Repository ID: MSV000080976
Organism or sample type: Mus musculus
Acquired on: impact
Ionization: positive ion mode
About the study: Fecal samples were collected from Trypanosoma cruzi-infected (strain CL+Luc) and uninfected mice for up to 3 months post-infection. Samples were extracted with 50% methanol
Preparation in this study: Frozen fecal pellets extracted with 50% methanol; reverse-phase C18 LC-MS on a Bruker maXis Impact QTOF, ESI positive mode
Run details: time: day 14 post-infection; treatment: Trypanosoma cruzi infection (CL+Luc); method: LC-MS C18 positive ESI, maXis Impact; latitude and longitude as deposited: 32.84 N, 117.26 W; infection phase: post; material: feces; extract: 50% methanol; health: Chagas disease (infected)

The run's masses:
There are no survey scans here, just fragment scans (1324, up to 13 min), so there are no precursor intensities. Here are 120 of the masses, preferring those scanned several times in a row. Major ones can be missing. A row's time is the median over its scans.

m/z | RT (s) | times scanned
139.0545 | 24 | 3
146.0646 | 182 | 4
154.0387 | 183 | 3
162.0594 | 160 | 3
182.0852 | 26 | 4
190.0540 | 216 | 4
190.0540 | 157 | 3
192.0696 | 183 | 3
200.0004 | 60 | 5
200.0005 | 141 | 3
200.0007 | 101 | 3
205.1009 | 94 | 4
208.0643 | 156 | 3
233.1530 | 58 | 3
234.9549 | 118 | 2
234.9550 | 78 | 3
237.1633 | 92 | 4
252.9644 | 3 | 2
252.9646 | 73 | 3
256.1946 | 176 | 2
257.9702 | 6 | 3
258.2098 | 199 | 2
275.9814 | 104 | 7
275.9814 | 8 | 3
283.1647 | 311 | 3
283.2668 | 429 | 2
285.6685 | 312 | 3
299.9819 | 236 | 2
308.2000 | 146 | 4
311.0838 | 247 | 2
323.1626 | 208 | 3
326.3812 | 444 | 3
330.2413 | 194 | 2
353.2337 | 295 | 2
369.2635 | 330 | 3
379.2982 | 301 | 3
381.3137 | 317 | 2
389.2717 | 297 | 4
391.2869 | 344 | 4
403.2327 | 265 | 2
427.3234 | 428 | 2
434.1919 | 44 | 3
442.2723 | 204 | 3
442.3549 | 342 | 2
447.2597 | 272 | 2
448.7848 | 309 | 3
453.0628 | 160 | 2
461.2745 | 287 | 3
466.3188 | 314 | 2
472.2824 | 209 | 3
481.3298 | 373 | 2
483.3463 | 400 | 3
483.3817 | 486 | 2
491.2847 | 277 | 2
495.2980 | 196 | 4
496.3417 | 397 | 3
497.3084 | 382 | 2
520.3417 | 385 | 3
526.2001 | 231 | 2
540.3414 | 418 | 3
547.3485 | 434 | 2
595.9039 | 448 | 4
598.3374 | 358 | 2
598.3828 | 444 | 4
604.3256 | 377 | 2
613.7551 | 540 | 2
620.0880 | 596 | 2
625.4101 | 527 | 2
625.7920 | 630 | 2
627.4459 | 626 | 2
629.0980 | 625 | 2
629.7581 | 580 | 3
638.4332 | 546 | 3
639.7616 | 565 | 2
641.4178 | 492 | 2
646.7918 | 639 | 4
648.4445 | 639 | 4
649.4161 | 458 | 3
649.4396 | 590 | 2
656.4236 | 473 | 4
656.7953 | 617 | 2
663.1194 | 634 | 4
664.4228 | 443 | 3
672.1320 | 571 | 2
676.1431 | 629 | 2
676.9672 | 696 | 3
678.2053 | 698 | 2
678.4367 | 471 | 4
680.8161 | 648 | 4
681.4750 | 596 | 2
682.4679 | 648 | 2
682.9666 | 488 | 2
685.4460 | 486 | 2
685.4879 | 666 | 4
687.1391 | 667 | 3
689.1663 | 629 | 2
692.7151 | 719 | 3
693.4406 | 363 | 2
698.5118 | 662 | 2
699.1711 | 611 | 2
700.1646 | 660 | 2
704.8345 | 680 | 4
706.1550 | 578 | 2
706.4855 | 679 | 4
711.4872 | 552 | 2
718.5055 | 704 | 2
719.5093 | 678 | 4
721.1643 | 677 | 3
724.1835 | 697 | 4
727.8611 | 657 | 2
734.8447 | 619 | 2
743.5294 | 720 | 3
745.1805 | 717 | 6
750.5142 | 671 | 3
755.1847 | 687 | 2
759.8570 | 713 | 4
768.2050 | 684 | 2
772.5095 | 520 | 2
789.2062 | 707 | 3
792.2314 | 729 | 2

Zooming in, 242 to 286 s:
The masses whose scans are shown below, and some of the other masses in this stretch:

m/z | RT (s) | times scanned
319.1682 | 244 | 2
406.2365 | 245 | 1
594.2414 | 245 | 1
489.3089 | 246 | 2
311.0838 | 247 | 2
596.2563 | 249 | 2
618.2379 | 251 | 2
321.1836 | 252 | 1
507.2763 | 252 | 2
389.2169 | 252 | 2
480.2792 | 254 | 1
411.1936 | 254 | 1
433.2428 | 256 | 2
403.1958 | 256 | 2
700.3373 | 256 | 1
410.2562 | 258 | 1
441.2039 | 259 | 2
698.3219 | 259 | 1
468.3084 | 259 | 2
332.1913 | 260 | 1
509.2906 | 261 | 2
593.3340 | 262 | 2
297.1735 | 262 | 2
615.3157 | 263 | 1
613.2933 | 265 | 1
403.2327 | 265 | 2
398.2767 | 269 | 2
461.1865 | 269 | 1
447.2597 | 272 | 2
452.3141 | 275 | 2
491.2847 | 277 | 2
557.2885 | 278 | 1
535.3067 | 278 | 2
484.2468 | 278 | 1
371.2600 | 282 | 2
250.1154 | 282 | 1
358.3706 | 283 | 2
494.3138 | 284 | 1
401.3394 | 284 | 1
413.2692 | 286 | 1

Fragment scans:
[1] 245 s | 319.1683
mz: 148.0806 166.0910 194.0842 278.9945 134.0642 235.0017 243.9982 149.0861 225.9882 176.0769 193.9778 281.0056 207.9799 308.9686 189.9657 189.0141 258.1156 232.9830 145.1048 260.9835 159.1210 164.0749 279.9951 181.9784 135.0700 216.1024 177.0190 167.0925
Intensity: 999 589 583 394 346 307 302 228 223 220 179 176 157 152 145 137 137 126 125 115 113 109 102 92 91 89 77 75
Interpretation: Ion formula probably C17H23N2O4+. This scan alone may not settle the call. Much of the strong signal is not assigned to this ion.

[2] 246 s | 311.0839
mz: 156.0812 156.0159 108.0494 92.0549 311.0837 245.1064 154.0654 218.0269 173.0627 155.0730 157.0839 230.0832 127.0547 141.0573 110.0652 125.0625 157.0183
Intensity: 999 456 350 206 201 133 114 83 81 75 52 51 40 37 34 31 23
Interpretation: [M+H]+ of C12H14N4O4S, probably Sulfadimethoxine, COc1cc(NS(=O)(=O)c2ccc(N)cc2)nc(OC)n1. Likely class: Benzene and substituted derivatives.
Peak formulas, by exact mass:
- 311.0837: precursor
- 245.1064: C12H13N4O2+ (loss of H2O2S)
- 156.0812: C11H10N+ (loss of CH5N3O4S)
- 127.0547: C10H7+ (loss of C2H8N4O4S)
- 108.0494: C3H10NOS+
Structure candidates for C12H14N4O4S [M+H]+, most likely first:
- Sulfadimethoxine, COc1cc(NS(=O)(=O)c2ccc(N)cc2)nc(OC)n1 (0.78)
- sulphamoprine, COc1cc(OC)nc(NS(=O)(=O)c2ccc(N)cc2)n1 (0.09)
- Sulfadoxine, COc1ncnc(NS(=O)(=O)c2ccc(N)cc2)c1OC (0.05)
- other (0.08)

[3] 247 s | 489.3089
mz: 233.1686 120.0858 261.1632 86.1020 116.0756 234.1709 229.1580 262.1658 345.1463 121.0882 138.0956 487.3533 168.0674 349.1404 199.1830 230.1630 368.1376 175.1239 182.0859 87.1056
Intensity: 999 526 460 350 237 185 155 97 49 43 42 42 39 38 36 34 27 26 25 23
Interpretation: C26H41N4O5+; most likely C26H40N4O5 as [M+H]+. No structure assigned. Much of the strong signal is not assigned to this ion.

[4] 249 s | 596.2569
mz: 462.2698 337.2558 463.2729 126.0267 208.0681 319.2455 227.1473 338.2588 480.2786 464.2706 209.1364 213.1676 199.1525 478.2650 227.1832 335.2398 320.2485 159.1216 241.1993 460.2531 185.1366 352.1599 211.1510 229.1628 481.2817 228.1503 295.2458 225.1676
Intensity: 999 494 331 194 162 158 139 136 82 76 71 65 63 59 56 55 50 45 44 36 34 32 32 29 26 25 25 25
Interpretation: [M+H]+ of C26H45NO10S2; a weak lead is 3-Sulfocholyltaurine, CC(CCC(=O)NCCS(=O)(=O)O)C1CCC2C3C(O)CC4CC(OS(=O)(=O)O)CCC4(C)C3CC(O)C12C or something close to it. Likely class: Steroids and steroid derivatives.
Peak formulas, by exact mass:
- 241.1993: C15H29S+
- 227.1832: C14H27S+
- 227.1473: C13H23OS+
- 213.1676: C13H25S+
- 209.1364: C13H21S+
- 199.1525: C12H23S+
- 159.1216: C9H19S+
Structure candidates for C26H45NO10S2 [M+H]+, most likely first:
- 3-Sulfocholyltaurine, CC(CCC(=O)NCCS(=O)(=O)O)C1CCC2C3C(O)CC4CC(OS(=O)(=O)O)CCC4(C)C3CC(O)C12C (0.40)
- CC(CCC(=O)NCCS(=O)(=O)O)C1CCC2C3C(OS(=O)(=O)O)CC4CC(O)CCC4(C)C3CC(O)C12C (0.13)
- CC(CCC(=O)NCCS(=O)(=O)O)C1CCC2C3C(OS(=O)(=O)O)C(O)C4CC(O)CCC4(C)C3CCC12C (0.06)
- other (0.41)

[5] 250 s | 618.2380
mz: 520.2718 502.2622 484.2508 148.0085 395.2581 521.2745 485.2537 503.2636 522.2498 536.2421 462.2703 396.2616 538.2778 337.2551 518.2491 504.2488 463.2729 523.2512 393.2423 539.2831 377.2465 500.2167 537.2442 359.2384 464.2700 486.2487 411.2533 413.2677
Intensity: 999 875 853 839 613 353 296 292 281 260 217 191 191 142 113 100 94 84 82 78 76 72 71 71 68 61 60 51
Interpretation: Elutes with scan 4, and the two masses fit one molecule, C26H45NO10S2, as [M+H]+ there and [M+Na]+ here. [M+Na]+ of C26H45NO10S2; a weak lead is 3-Sulfocholyltaurine, CC(CCC(=O)NCCS(=O)(=O)O)C1CCC2C3C(O)CC4CC(OS(=O)(=O)O)CCC4(C)C3CC(O)C12C or something close to it. Likely class: Steroids and steroid derivatives.
Peak formulas, by exact mass:
- 536.2421: C24H42NO8S2+ (loss of C2H3NaO2)
- 520.2718: C26H43NNaO6S+ (loss of H2O4S)
- 413.2677: C24H38NaO4+
Structure candidates for C26H45NO10S2 [M+Na]+, most likely first:
- 3-Sulfocholyltaurine, CC(CCC(=O)NCCS(=O)(=O)O)C1CCC2C3C(O)CC4CC(OS(=O)(=O)O)CCC4(C)C3CC(O)C12C (0.13)
- CC(CCC(=O)NCCS(=O)(=O)O)C1CCC2C3C(OS(=O)(=O)O)CC4CC(O)CCC4(C)C3CC(O)C12C (0.09)
- CC(CCC(=O)NCCS(=O)(=O)O)C1CCC2C3C(OS(=O)(=O)O)C(O)C4CC(O)CCC4(C)C3CCC12C (0.07)
- other (0.71)

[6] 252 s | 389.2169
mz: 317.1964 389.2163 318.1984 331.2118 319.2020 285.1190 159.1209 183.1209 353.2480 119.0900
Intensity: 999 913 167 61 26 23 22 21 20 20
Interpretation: Tentatively CCCCOCCOCCOCCOCCOCCOCCC(=O)O (C17H34O8, [M+Na]+). This scan alone may not settle the call.
Structure candidates for C17H34O8 [M+Na]+, most likely first:
- CCCCOCCOCCOCCOCCOCCOCCC(=O)O (0.64)
- other (0.36)

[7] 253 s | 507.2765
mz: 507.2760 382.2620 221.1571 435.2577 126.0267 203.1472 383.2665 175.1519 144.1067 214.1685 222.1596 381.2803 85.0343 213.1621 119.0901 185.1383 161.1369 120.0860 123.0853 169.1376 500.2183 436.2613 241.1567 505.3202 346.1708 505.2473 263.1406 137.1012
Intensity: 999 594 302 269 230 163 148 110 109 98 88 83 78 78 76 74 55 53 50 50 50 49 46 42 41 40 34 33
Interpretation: Ion formula probably C23H43N2O8S+.
Peak formulas, by exact mass:
- 507.2760: precursor
- 435.2577: C20H39N2O6S+ (loss of C3H4O2)
- 346.1708: C16H28NO5S+ (loss of C7H15NO3)
- 263.1406: C14H19N2O3+
- 241.1567: C12H21N2O3+
- 221.1571: C11H25O2S+
- 213.1621: C11H21N2O2+
- 203.1472: C11H23OS+
- 185.1383: C11H21S+
- 161.1369: C9H21S+
- 120.0860: C5H14NS+
- 119.0901: C6H15S+

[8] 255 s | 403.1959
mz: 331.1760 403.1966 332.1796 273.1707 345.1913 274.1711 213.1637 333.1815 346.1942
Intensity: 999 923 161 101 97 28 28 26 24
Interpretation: C17H32NaO9+; most likely C17H32O9 as [M+Na]+. No structure assigned. Likely class: Carboxylic acids and derivatives.
Structure candidates for C17H32O9 [M+Na]+, most likely first:
- C=CCOCCOCCOCCOCCOCCOCCOCC(=O)O (0.21)
- C=COCCOCCOCCOCCOCCOCCOCCC(=O)O (0.13)
- C=CC(=O)OCCOCCOCCOCCOCCOCCOCCO (0.04)
- other (0.62)

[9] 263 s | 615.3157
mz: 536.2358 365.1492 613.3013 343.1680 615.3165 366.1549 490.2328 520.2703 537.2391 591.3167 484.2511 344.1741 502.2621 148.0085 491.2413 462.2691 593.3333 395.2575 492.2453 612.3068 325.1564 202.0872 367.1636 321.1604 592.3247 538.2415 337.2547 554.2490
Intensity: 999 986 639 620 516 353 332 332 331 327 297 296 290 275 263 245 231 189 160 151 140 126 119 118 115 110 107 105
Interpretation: Ion formula probably C33H44N4NaO6+.
Peak formulas, by exact mass:
- 615.3165: precursor
- 491.2413: C28H36NaO6+ (loss of C5H8N4)
- 202.0872: C12H12NO2+

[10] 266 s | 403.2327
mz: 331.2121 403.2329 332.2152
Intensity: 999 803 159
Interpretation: C18H36NaO8+; most likely C18H36O8 as [M+Na]+. No structure assigned.

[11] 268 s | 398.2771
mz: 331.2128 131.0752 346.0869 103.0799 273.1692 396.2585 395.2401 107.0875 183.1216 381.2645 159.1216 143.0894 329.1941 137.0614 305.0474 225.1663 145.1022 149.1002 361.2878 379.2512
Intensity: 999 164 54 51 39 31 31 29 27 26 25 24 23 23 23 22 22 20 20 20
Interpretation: Appears at about the same time as scan 10, and the two masses fit one molecule, C18H36O8, as [M+Na]+ there and [M+NH4]+ here. The ion is then C18H40NO8+.
Peak formulas, by exact mass:
- 331.2128: C17H31O6+

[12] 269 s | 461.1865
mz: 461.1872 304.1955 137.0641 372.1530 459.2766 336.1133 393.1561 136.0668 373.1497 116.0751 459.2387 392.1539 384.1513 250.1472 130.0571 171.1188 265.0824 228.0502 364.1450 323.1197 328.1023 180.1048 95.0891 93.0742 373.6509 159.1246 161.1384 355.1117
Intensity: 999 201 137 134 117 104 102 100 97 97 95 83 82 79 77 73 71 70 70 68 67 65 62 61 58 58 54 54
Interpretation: By mass alone: 171.1188 C13H15+.

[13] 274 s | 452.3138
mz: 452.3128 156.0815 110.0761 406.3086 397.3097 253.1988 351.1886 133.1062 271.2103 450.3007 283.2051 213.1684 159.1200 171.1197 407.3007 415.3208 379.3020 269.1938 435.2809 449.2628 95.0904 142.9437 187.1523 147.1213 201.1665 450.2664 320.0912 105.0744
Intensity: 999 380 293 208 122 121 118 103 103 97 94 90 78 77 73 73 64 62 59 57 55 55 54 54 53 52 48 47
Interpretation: Ion formula probably C24H42N3O5+.

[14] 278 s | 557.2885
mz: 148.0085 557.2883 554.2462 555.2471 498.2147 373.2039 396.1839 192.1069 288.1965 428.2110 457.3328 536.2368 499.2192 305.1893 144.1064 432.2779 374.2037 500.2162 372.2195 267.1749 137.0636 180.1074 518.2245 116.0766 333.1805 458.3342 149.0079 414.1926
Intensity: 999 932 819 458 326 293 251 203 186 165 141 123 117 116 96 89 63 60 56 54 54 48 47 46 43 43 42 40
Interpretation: Ion formula probably C25H46N2NaO8S+. Another ion of the same compound would help confirm this.
Peak formulas, by exact mass:
- 557.2883: precursor
- 498.2147: C22H37NNaO8S+ (loss of C3H9N)
- 457.3328: C24H45N2O6+ (loss of CHNaO2S)
- 396.1839: C18H31NNaO5S+ (loss of C7H15NO3)
- 374.2037: C18H32NO5S+ (loss of C7H14NNaO3)
- 333.1805: C16H26N2NaO4+
- 192.1069: C8H18NO2S+
- 180.1074: C7H18NO2S+
- 137.0636: C5H13O2S+

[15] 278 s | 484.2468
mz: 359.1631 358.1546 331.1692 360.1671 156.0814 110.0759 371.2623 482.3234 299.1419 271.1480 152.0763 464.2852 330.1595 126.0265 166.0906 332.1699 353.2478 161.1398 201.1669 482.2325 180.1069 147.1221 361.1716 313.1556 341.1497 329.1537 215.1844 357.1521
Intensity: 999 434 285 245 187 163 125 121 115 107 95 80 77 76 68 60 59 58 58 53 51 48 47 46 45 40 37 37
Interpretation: Composition C26H34N3O6+; not identified further. Likely class: Tetrapyrroles and derivatives. This scan alone may not settle the call.
Peak formulas, by exact mass:
- 359.1631: C19H23N2O5+ (loss of C7H11NO)
- 353.2478: C24H33O2+ (loss of C2HN3O4)
- 341.1497: C19H21N2O4+ (loss of C7H13NO2)
- 313.1556: C18H21N2O3+ (loss of C8H13NO3)
- 299.1419: C17H19N2O3+ (loss of C9H15NO3)
- 271.1480: C21H19+
- 156.0814: C11H10N+

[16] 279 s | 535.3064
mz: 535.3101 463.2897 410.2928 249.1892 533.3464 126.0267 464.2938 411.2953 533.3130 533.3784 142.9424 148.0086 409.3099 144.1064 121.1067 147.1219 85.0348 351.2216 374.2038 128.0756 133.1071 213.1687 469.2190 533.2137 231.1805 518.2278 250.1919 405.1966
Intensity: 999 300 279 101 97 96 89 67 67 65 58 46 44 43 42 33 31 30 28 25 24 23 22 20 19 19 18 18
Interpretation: C25H47N2O8S+; most likely C25H46N2O8S as [M+H]+. No structure assigned. This scan alone may not settle the call.
Peak formulas, by exact mass:
- 535.3101: precursor
- 463.2897: C22H43N2O6S+ (loss of C3H4O2)
- 405.1966: C19H33O7S+ (loss of C6H14N2O)
- 374.2038: C18H32NO5S+ (loss of C7H15NO3)
- 249.1892: C13H29O2S+
- 231.1805: C13H27OS+
- 213.1687: C13H25S+
- 147.1219: C8H19S+
Structure candidates for C25H46N2O8S [M+H]+, most likely first:
- C[N+](C)(C)CC(CC(=O)[O-])OC(=O)CCCCCCCC=CCCCCCC(=O)NCCS(=O)(=O)O (in silico) (0.16)
- other (0.84)

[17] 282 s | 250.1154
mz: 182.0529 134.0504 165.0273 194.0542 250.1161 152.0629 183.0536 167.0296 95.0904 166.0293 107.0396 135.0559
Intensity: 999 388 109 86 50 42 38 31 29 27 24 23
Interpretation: Ion formula probably C11H16N5S+. This scan alone may not settle the call. Much of the strong signal is not assigned to this ion.

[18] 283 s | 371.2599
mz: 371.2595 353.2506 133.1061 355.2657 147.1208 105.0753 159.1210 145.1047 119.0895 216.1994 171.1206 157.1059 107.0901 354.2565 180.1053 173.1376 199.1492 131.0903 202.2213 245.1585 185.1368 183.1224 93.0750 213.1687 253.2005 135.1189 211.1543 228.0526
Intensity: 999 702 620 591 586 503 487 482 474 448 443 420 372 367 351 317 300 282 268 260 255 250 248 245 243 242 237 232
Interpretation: Composition C24H35O3+; not identified further. Much of the strong signal is not assigned to this ion.

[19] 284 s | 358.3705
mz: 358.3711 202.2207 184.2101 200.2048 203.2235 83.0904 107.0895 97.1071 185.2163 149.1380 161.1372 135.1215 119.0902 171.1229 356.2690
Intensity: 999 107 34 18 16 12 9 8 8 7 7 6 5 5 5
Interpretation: Composition C22H48NO2+; not identified further. This scan alone may not settle the call.

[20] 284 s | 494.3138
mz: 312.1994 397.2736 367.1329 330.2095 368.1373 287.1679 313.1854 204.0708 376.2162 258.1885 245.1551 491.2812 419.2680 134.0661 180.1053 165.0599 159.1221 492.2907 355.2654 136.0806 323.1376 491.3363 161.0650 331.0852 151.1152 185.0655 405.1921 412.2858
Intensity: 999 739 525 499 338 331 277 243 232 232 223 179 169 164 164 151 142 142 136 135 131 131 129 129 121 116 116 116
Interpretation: Ion formula probably C27H44NO7+. This spectrum alone may not be enough to confirm it.

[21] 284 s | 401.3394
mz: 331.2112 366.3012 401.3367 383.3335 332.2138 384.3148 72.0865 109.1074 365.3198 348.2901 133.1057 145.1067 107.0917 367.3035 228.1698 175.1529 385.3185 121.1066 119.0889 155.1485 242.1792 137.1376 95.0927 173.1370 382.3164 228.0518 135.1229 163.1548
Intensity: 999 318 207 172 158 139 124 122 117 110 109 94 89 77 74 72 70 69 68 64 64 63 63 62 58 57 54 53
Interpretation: Composition C22H45N2O4+; not identified further. This scan alone may not settle the call. Much of the strong signal is not assigned to this ion.

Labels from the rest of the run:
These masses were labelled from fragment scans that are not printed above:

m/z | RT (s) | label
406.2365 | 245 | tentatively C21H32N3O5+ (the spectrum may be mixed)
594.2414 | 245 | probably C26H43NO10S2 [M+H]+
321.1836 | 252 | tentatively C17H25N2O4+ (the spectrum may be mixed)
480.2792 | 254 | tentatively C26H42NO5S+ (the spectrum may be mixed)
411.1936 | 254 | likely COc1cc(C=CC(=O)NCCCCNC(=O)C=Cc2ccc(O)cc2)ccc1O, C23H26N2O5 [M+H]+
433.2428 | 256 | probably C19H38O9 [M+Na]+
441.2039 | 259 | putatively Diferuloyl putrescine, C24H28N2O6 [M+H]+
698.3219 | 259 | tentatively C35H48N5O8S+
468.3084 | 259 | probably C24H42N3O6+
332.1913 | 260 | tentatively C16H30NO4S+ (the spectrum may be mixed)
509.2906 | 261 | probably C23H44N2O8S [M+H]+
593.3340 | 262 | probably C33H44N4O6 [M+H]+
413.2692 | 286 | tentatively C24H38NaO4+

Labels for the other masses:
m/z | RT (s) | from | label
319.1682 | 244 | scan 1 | tentatively C17H23N2O4+ (the spectrum may be mixed)
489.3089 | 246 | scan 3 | probably C26H40N4O5 [M+H]+ (the spectrum may be mixed)
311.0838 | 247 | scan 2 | likely Sulfadimethoxine, C12H14N4O4S [M+H]+, often an added standard
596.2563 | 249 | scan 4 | tentatively 3-Sulfocholyltaurine or an isomer, C26H45NO10S2 [M+H]+
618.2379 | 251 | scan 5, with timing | probably [M+Na]+ of the molecule that gives 596.2563 (tentatively 3-Sulfocholyltaurine or an isomer)
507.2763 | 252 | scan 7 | tentatively C23H43N2O8S+
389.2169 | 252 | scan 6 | tentatively CCCCOCCOCCOCCOCCOCCOCCC(=O)O, C17H34O8 [M+Na]+, usually a lab contaminant
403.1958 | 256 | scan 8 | probably C17H32O9 [M+Na]+
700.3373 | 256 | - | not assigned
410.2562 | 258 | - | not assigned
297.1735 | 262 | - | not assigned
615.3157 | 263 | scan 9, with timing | probably [M+Na]+ of the molecule that gives 593.3340 (C33H44N4O6)
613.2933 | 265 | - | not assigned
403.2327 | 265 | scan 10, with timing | probably [M+Na]+ of the molecule that gives 398.2767 (C18H36O8)
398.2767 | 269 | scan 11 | probably C18H36O8 [M+NH4]+
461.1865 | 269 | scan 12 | not assigned
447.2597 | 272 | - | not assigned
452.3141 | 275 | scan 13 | tentatively C24H42N3O5+
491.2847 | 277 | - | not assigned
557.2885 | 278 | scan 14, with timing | probably [M+Na]+ of the molecule that gives 535.3067 (C25H46N2O8S)
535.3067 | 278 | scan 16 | probably C25H46N2O8S [M+H]+
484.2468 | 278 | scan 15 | probably C26H34N3O6+
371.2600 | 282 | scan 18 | probably C24H35O3+ (the spectrum may be mixed)
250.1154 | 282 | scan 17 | tentatively C11H16N5S+ (the spectrum may be mixed)
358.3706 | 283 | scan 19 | probably C22H48NO2+
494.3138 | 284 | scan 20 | tentatively C27H44NO7+
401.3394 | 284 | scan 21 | probably C22H45N2O4+ (the spectrum may be mixed)

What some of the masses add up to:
- At 249 s, 2 masses probably come from one molecule, tentatively 3-Sulfocholyltaurine or an isomer (C26H45NO10S2): 596.2563 [M+H]+ and 618.2379 [M+Na]+.
- At 262 s, 2 masses probably come from one molecule, C33H44N4O6: 593.3340 [M+H]+ and 615.3157 [M+Na]+.
- At 269 s, 2 masses probably come from one molecule, C18H36O8: 398.2767 [M+NH4]+ and 403.2327 [M+Na]+.
- At 278 s, 2 masses probably come from one molecule, C25H46N2O8S: 535.3067 [M+H]+ and 557.2885 [M+Na]+.